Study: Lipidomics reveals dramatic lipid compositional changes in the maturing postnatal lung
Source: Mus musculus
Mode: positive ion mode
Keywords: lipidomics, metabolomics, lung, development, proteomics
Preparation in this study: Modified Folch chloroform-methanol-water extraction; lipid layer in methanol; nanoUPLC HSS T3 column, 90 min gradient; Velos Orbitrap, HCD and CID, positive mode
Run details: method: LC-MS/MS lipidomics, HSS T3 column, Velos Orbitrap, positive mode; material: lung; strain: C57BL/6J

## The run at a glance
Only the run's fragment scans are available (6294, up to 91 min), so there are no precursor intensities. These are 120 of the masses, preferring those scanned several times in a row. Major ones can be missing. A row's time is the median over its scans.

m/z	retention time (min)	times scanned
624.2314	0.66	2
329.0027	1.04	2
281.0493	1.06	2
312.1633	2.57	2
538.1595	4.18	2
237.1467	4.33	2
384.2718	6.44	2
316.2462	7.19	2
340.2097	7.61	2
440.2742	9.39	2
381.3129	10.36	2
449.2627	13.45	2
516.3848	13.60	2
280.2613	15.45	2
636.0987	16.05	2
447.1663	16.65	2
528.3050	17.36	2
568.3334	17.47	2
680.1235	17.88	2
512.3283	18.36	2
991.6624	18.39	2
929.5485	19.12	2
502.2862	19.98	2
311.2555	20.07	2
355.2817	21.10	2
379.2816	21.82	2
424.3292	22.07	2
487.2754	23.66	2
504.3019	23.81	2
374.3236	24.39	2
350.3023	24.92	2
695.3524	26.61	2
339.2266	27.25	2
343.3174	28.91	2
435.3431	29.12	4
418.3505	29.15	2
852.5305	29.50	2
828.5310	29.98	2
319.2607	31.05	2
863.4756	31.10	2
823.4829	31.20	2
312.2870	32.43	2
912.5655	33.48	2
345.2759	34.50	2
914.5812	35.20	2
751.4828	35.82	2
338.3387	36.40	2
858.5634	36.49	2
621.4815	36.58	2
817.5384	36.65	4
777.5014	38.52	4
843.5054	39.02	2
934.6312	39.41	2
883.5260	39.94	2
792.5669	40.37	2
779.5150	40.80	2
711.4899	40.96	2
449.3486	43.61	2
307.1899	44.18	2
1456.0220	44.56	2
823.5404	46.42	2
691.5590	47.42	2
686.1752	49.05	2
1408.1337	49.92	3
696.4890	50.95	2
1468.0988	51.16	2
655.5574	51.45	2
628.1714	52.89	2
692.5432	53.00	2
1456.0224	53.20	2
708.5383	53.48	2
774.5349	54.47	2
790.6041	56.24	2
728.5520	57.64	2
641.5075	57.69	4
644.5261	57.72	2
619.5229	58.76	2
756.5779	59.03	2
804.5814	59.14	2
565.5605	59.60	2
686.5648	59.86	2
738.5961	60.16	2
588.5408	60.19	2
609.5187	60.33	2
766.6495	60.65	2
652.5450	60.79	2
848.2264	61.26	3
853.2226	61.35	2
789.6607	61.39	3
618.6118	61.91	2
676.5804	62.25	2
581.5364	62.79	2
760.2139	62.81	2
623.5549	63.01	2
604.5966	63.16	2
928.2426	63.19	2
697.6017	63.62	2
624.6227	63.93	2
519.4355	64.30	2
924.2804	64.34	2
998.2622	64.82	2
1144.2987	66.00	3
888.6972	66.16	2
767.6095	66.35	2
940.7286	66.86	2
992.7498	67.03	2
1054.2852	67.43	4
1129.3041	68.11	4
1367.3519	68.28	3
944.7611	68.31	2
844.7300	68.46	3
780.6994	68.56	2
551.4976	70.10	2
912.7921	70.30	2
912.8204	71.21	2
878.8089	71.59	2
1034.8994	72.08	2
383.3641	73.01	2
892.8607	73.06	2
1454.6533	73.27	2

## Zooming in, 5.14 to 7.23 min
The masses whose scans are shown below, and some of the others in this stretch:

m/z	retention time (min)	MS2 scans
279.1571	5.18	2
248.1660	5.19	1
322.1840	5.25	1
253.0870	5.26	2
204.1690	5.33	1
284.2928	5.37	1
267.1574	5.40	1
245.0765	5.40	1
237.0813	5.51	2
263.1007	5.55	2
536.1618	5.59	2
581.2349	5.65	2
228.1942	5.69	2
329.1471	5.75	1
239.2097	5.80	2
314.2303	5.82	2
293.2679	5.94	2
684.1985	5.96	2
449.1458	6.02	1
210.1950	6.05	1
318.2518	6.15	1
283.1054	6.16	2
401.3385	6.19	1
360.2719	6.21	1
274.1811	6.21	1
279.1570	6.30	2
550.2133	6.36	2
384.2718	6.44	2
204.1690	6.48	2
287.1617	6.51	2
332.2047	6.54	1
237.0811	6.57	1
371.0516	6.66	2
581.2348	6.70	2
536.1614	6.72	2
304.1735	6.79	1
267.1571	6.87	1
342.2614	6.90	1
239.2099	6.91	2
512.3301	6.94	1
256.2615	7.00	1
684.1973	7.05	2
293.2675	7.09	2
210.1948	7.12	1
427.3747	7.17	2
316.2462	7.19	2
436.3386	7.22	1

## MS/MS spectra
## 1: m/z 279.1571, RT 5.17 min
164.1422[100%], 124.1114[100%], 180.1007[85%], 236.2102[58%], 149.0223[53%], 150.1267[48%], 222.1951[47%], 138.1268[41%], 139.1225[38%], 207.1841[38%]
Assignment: Fragments with one fitting formula: 150.1267 C10H16N+, 139.1225 C8H15N2+, 138.1268 C9H16N+, 124.1114 C8H14N+.

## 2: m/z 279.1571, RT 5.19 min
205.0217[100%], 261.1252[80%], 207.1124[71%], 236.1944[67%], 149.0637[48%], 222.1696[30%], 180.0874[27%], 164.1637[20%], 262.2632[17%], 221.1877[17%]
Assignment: Best ion formula, uncertain: C16H23O4+. This scan alone may not settle the call. Much of the strong signal is not assigned to this ion.

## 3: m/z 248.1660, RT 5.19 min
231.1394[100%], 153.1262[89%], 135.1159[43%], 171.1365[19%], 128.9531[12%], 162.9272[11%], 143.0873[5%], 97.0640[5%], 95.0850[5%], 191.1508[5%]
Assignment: Best ion formula, uncertain: C12H26NO2S+. (p = 0.80).
Peak assignments: 95.0850 C7H11+; 97.0640 C6H9O+; 135.1159 C10H15+; 143.0873 C8H15S+; 153.1262 C10H17O+; 171.1365 C10H19O2+ (C2H7NS lost); 231.1394 C12H23O2S+ (NH3 lost)

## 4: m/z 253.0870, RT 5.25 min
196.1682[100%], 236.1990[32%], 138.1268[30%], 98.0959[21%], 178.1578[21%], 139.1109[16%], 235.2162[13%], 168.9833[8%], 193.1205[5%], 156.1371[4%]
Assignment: Fragments with one fitting formula: 139.1109 C9H15O+.

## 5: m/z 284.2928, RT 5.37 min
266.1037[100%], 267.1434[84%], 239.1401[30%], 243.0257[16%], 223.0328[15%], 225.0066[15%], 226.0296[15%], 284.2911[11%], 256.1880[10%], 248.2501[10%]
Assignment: Best ion formula, uncertain: C18H38NO+. Much of the strong signal is not assigned to this ion.

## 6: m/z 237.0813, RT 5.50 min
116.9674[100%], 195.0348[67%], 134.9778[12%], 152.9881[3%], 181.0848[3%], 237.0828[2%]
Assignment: Likely inorganic or metal-containing ion. (p = 0.93)

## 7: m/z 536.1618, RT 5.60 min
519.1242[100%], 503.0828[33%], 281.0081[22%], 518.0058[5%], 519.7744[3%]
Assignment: Likely siloxane background ion. This scan alone may not settle the call. (p = 0.93)

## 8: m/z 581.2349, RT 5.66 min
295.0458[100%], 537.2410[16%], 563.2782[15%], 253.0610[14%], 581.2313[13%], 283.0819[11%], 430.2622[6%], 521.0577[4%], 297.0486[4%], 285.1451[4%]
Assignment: Best ion formula, uncertain: C33H33N4O6+. This scan alone may not settle the call. (p = 0.73).
Peak assignments: 295.0458 C16H9NO5+•; 581.2313 C33H33N4O6+ (precursor)

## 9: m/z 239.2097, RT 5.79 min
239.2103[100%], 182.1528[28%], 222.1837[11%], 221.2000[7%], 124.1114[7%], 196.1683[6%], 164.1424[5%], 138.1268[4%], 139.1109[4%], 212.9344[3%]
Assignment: Ion C14H27N2O+, likely [M+H]+ of C14H26N2O; structure open. (p = 0.72).
Peak assignments: 124.1114 C8H14N+; 138.1268 C9H16N+; 139.1109 C9H15O+; 164.1424 C11H18N+ (C3H9NO lost); 182.1528 C11H20NO+ (C3H7N lost); 196.1683 C12H22NO+ (C2H5N lost); 221.2000 C14H25N2+ (H2O lost); 222.1837 C14H24NO+ (NH3 lost); 239.2103 C14H27N2O+ (precursor)

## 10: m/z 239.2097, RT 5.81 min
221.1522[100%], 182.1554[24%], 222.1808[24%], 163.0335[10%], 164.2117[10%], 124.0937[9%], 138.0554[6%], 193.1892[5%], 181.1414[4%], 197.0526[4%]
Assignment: The ion is C14H27N2O+. This scan alone may not settle the call. Much of the strong signal is not assigned to this ion.

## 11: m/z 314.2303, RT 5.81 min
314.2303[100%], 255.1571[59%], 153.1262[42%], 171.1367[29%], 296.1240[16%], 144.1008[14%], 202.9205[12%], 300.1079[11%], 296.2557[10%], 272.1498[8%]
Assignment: The ion is C17H32NO4+. (p = 0.91). Class: Fatty Acyls.
Peak assignments: 144.1008 C7H14NO2+; 153.1262 C10H17O+; 171.1367 C10H19O2+; 255.1571 C14H23O4+ (C3H9N lost); 314.2303 C17H32NO4+ (precursor)

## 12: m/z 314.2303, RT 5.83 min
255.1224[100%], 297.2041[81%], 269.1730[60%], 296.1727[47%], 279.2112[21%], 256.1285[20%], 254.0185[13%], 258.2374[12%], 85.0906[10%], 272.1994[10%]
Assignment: Best ion formula, uncertain: C17H32NO4+. Much of the strong signal is not assigned to this ion.

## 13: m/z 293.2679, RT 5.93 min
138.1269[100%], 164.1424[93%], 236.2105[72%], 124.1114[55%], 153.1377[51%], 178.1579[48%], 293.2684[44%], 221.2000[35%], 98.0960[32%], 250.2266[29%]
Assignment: Ion C17H33N4+, likely [M+H]+ of C17H32N4; structure open. (p = 0.95).
Peak assignments: 98.0960 C6H12N+; 124.1114 C8H14N+; 138.1269 C9H16N+; 153.1377 C9H17N2+; 164.1424 C11H18N+; 178.1579 C12H20N+; 221.2000 C14H25N2+ (C3H8N2 lost); 236.2105 C14H26N3+ (C3H7N lost); 250.2266 C15H28N3+ (C2H5N lost); 293.2684 C17H33N4+ (precursor)

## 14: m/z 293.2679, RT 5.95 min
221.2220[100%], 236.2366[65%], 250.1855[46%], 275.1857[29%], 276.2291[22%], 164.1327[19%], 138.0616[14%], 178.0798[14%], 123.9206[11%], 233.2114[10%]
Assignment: The ion is C17H33N4+. This scan alone may not settle the call. Much of the strong signal is not assigned to this ion.

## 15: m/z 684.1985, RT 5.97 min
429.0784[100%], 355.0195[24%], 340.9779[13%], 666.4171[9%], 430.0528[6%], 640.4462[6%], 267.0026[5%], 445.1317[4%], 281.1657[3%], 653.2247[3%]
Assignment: Likely siloxane background ion. This scan alone may not settle the call. (p = 0.93)

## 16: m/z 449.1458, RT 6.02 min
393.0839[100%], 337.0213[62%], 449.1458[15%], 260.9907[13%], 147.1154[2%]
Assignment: Precursor loses C4H8 to 393.0839. Ranked ion formulas (unconfirmed): C20H25N4O6S+ 0.09.

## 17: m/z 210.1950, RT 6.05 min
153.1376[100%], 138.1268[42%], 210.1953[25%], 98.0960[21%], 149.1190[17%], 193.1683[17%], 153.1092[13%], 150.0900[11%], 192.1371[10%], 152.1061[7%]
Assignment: Ion C12H24N3+, likely [M+H]+ of C12H23N3; structure open. (p = 0.84).
Peak assignments: 98.0960 C6H12N+; 138.1268 C9H16N+ (C3H8N2 lost); 149.1190 C10H15N+•; 153.1376 C9H17N2+ (C3H7N lost); 193.1683 C12H21N2+ (NH3 lost); 210.1953 C12H24N3+ (precursor)

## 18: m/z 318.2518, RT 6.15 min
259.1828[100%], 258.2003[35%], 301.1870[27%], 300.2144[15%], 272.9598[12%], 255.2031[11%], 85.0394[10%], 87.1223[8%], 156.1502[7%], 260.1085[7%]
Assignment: Fragments with one fitting formula: 85.0394 C3H5N2O+.

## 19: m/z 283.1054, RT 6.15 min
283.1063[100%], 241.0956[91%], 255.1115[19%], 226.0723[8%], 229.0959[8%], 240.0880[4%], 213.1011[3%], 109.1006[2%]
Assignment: Best ion formula, uncertain: C16H15N2O3+. The call may need more than this one scan. (p = 0.74).
Peak assignments: 229.0959 C13H13N2O2+ (C3H2O lost); 241.0956 C14H13N2O2+ (C2H2O lost); 255.1115 C15H15N2O2+ (CO lost); 283.1063 C16H15N2O3+ (precursor)

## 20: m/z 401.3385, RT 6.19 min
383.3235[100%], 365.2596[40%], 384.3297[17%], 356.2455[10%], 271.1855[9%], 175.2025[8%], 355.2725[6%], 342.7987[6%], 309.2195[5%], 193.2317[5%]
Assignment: Best ion formula, uncertain: C27H45O2+. The call may need more than this one scan.

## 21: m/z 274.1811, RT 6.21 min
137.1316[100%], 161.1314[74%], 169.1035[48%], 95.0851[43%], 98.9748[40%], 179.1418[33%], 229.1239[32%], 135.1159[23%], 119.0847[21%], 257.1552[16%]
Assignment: Precursor loses NH3 to 257.1552, C2H7N to 229.1239. Ranked ion formulas (unconfirmed): C14H28NO2S+ 0.88. If right, neutral C14H27NO2S, [M+H]+. If C14H28NO2S+: fragments: 257.1552 C14H25O2S+, 229.1239 C12H21O2S+, 179.1418 C12H19O+, 169.1035 C10H17S+, 161.1314 C12H17+, 137.1316 C10H17+, 135.1159 C10H15+, 119.0847 C9H11+, 95.0851 C7H11+.

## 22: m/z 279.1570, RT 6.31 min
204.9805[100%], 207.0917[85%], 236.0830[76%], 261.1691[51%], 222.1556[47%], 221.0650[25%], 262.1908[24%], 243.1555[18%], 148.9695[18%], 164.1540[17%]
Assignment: Best ion formula, uncertain: C16H23O4+. This scan alone may not settle the call. Much of the strong signal is not assigned to this ion.

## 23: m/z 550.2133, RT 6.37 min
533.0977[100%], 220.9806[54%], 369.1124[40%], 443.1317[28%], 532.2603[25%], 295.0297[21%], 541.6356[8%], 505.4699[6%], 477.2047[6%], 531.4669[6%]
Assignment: Likely siloxane background ion. This scan alone may not settle the call. (p = 0.93)

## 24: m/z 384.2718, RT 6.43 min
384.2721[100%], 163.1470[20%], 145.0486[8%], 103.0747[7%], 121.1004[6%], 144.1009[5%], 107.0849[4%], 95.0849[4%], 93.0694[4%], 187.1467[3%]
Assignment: Best ion formula, uncertain: C21H38NO5+. This scan alone may not settle the call. (p = 0.73).
Peak assignments: 93.0694 C7H9+; 95.0849 C7H11+; 103.0747 C5H11O2+; 107.0849 C8H11+; 121.1004 C9H13+; 144.1009 C7H14NO2+; 145.0486 C6H9O4+; 163.1470 C12H19+; 187.1467 C14H19+; 384.2721 C21H38NO5+ (precursor)

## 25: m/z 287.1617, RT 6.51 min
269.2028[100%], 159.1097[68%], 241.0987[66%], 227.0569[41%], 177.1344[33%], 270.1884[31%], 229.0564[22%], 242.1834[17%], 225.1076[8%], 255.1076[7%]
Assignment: The ion is C18H23O3+. This scan alone may not settle the call. Much of the strong signal is not assigned to this ion.

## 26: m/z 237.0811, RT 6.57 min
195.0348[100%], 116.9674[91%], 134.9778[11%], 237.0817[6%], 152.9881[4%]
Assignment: Likely inorganic or metal-containing ion. (p = 0.93)

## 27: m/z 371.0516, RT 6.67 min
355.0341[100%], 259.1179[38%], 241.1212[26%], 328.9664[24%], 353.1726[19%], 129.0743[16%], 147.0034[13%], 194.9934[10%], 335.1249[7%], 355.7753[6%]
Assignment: Likely metal adduct ion. This scan alone may not settle the call. (p = 0.76)

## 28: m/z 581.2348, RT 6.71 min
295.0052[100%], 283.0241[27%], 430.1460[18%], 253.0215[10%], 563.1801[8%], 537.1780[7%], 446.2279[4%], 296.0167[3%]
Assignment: Best ion formula, uncertain: C33H33N4O6+. This scan alone may not settle the call.

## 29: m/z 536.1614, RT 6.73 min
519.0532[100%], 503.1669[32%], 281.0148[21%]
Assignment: Likely siloxane background ion. This scan alone may not settle the call. (p = 0.93)

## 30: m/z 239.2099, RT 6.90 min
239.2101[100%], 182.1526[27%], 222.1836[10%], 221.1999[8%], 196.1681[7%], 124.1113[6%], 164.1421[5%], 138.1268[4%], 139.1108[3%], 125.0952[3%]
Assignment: Ion C14H27N2O+, likely [M+H]+ of C14H26N2O; structure open. (p = 0.72).
Peak assignments: 124.1113 C8H14N+; 125.0952 C8H13O+; 138.1268 C9H16N+; 139.1108 C9H15O+; 164.1421 C11H18N+ (C3H9NO lost); 182.1526 C11H20NO+ (C3H7N lost); 196.1681 C12H22NO+ (C2H5N lost); 221.1999 C14H25N2+ (H2O lost); 222.1836 C14H24NO+ (NH3 lost); 239.2101 C14H27N2O+ (precursor)

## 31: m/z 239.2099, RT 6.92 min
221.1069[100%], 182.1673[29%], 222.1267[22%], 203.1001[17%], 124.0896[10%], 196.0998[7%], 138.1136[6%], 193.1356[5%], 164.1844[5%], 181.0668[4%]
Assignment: The ion is C14H27N2O+. This scan alone may not settle the call. Much of the strong signal is not assigned to this ion.

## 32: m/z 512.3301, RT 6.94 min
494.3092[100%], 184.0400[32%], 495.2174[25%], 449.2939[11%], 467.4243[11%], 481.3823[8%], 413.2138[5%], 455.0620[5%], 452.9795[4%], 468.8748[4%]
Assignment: Best ion formula, uncertain: C24H51NO8P+. Much of the strong signal is not assigned to this ion.

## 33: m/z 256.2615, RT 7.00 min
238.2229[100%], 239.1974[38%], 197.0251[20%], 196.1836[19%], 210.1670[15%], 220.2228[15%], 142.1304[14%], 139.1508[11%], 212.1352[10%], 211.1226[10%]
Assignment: Best ion formula, uncertain: C16H34NO+. Much of the strong signal is not assigned to this ion.

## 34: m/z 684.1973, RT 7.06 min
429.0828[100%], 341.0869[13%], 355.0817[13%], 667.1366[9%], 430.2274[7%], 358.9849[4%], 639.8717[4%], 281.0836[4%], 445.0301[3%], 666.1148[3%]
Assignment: Likely siloxane background ion. This scan alone may not settle the call. (p = 0.93)

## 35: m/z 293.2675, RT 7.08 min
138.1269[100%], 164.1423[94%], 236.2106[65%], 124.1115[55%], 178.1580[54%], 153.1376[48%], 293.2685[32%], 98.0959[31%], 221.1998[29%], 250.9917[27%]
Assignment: Ion C17H33N4+, likely [M+H]+ of C17H32N4; structure open. (p = 0.95).
Peak assignments: 98.0959 C6H12N+; 124.1115 C8H14N+; 138.1269 C9H16N+; 153.1376 C9H17N2+; 164.1423 C11H18N+; 178.1580 C12H20N+; 221.1998 C14H25N2+ (C3H8N2 lost); 236.2106 C14H26N3+ (C3H7N lost); 293.2685 C17H33N4+ (precursor)

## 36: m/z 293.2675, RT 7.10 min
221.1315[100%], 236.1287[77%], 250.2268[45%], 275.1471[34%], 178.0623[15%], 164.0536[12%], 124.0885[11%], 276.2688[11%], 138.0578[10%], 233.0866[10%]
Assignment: The ion is C17H33N4+. This scan alone may not settle the call. Much of the strong signal is not assigned to this ion.

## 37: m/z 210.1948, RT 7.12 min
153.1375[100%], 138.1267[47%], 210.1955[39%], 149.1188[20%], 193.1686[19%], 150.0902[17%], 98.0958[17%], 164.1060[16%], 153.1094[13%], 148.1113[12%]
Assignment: Ion C12H24N3+, likely [M+H]+ of C12H23N3; structure open. (p = 0.84).
Peak assignments: 98.0958 C6H12N+; 138.1267 C9H16N+ (C3H8N2 lost); 149.1188 C10H15N+•; 153.1375 C9H17N2+ (C3H7N lost); 193.1686 C12H21N2+ (NH3 lost); 210.1955 C12H24N3+ (precursor)

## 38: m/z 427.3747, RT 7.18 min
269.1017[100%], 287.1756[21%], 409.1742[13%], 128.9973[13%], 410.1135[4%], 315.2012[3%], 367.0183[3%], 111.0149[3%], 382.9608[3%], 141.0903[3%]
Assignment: The ion is C26H51O4+. This scan alone may not settle the call. Much of the strong signal is not assigned to this ion.

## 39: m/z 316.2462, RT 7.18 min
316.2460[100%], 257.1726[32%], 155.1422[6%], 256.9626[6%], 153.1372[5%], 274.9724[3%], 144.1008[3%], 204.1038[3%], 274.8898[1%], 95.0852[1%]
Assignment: The ion is C17H34NO4+. (p = 0.98). Class: Fatty Acyls.
Peak assignments: 95.0852 C7H11+; 144.1008 C7H14NO2+; 155.1422 C10H19O+; 257.1726 C14H25O4+ (C3H9N lost); 316.2460 C17H34NO4+ (precursor)

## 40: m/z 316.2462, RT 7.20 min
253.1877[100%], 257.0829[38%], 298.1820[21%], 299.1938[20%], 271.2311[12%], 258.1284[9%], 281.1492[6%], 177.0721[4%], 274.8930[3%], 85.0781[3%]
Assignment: The ion is C17H34NO4+. This scan alone may not settle the call. Much of the strong signal is not assigned to this ion.

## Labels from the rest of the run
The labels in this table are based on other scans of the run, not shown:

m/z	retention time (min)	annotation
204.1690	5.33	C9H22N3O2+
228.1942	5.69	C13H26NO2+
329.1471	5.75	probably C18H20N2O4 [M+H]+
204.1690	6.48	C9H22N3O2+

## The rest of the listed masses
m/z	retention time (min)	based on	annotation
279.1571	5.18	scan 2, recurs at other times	tentatively C16H23O4+ (the spectrum may be mixed) (perhaps background, or a peak's tail)
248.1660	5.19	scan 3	tentatively C12H26NO2S+
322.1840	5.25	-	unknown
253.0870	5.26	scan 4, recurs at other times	unknown (perhaps background, or a peak's tail)
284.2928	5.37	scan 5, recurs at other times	tentatively C18H38NO+ (the spectrum may be mixed) (perhaps background, or a peak's tail)
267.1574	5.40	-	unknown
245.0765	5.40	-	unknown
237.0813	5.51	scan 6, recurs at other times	probably an inorganic or metal-containing ion (perhaps background, or a peak's tail)
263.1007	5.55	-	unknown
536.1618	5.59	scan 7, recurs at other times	probably a siloxane background ion (perhaps background, or a peak's tail)
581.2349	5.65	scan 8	tentatively C33H33N4O6+
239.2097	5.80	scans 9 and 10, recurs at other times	probably C14H26N2O [M+H]+ (perhaps background, or a peak's tail)
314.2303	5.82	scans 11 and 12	C17H32NO4+
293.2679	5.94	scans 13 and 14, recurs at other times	probably C17H32N4 [M+H]+ (perhaps background, or a peak's tail)
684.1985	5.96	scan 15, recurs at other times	probably a siloxane background ion (perhaps background, or a peak's tail)
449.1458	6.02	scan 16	unknown
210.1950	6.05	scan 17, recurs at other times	probably C12H23N3 [M+H]+ (perhaps background, or a peak's tail)
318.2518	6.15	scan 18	unknown
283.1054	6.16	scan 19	tentatively C16H15N2O3+
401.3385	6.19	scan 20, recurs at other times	tentatively C27H45O2+ (perhaps background, or a peak's tail)
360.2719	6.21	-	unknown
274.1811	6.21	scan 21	unknown
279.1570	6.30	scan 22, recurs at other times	tentatively C16H23O4+ (the spectrum may be mixed) (perhaps background, or a peak's tail)
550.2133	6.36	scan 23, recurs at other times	probably a siloxane background ion (perhaps background, or a peak's tail)
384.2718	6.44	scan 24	tentatively C21H38NO5+
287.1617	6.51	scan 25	probably C18H23O3+ (the spectrum may be mixed)
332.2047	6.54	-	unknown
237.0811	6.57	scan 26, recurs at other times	probably an inorganic or metal-containing ion (perhaps background, or a peak's tail)
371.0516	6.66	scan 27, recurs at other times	probably a metal adduct ion (perhaps background, or a peak's tail)
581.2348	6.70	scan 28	tentatively C33H33N4O6+
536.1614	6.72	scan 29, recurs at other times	probably a siloxane background ion (perhaps background, or a peak's tail)
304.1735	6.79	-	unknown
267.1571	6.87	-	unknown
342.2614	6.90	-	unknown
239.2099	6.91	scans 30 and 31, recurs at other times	probably C14H26N2O [M+H]+ (perhaps background, or a peak's tail)
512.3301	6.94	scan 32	tentatively C24H51NO8P+ (the spectrum may be mixed)
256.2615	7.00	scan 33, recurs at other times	tentatively C16H34NO+ (the spectrum may be mixed) (perhaps background, or a peak's tail)
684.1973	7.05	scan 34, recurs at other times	probably a siloxane background ion (perhaps background, or a peak's tail)
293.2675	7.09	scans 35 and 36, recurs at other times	probably C17H32N4 [M+H]+ (perhaps background, or a peak's tail)
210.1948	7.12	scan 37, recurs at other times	probably C12H23N3 [M+H]+ (perhaps background, or a peak's tail)
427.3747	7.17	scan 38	probably C26H51O4+ (the spectrum may be mixed)
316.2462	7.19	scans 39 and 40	C17H34NO4+
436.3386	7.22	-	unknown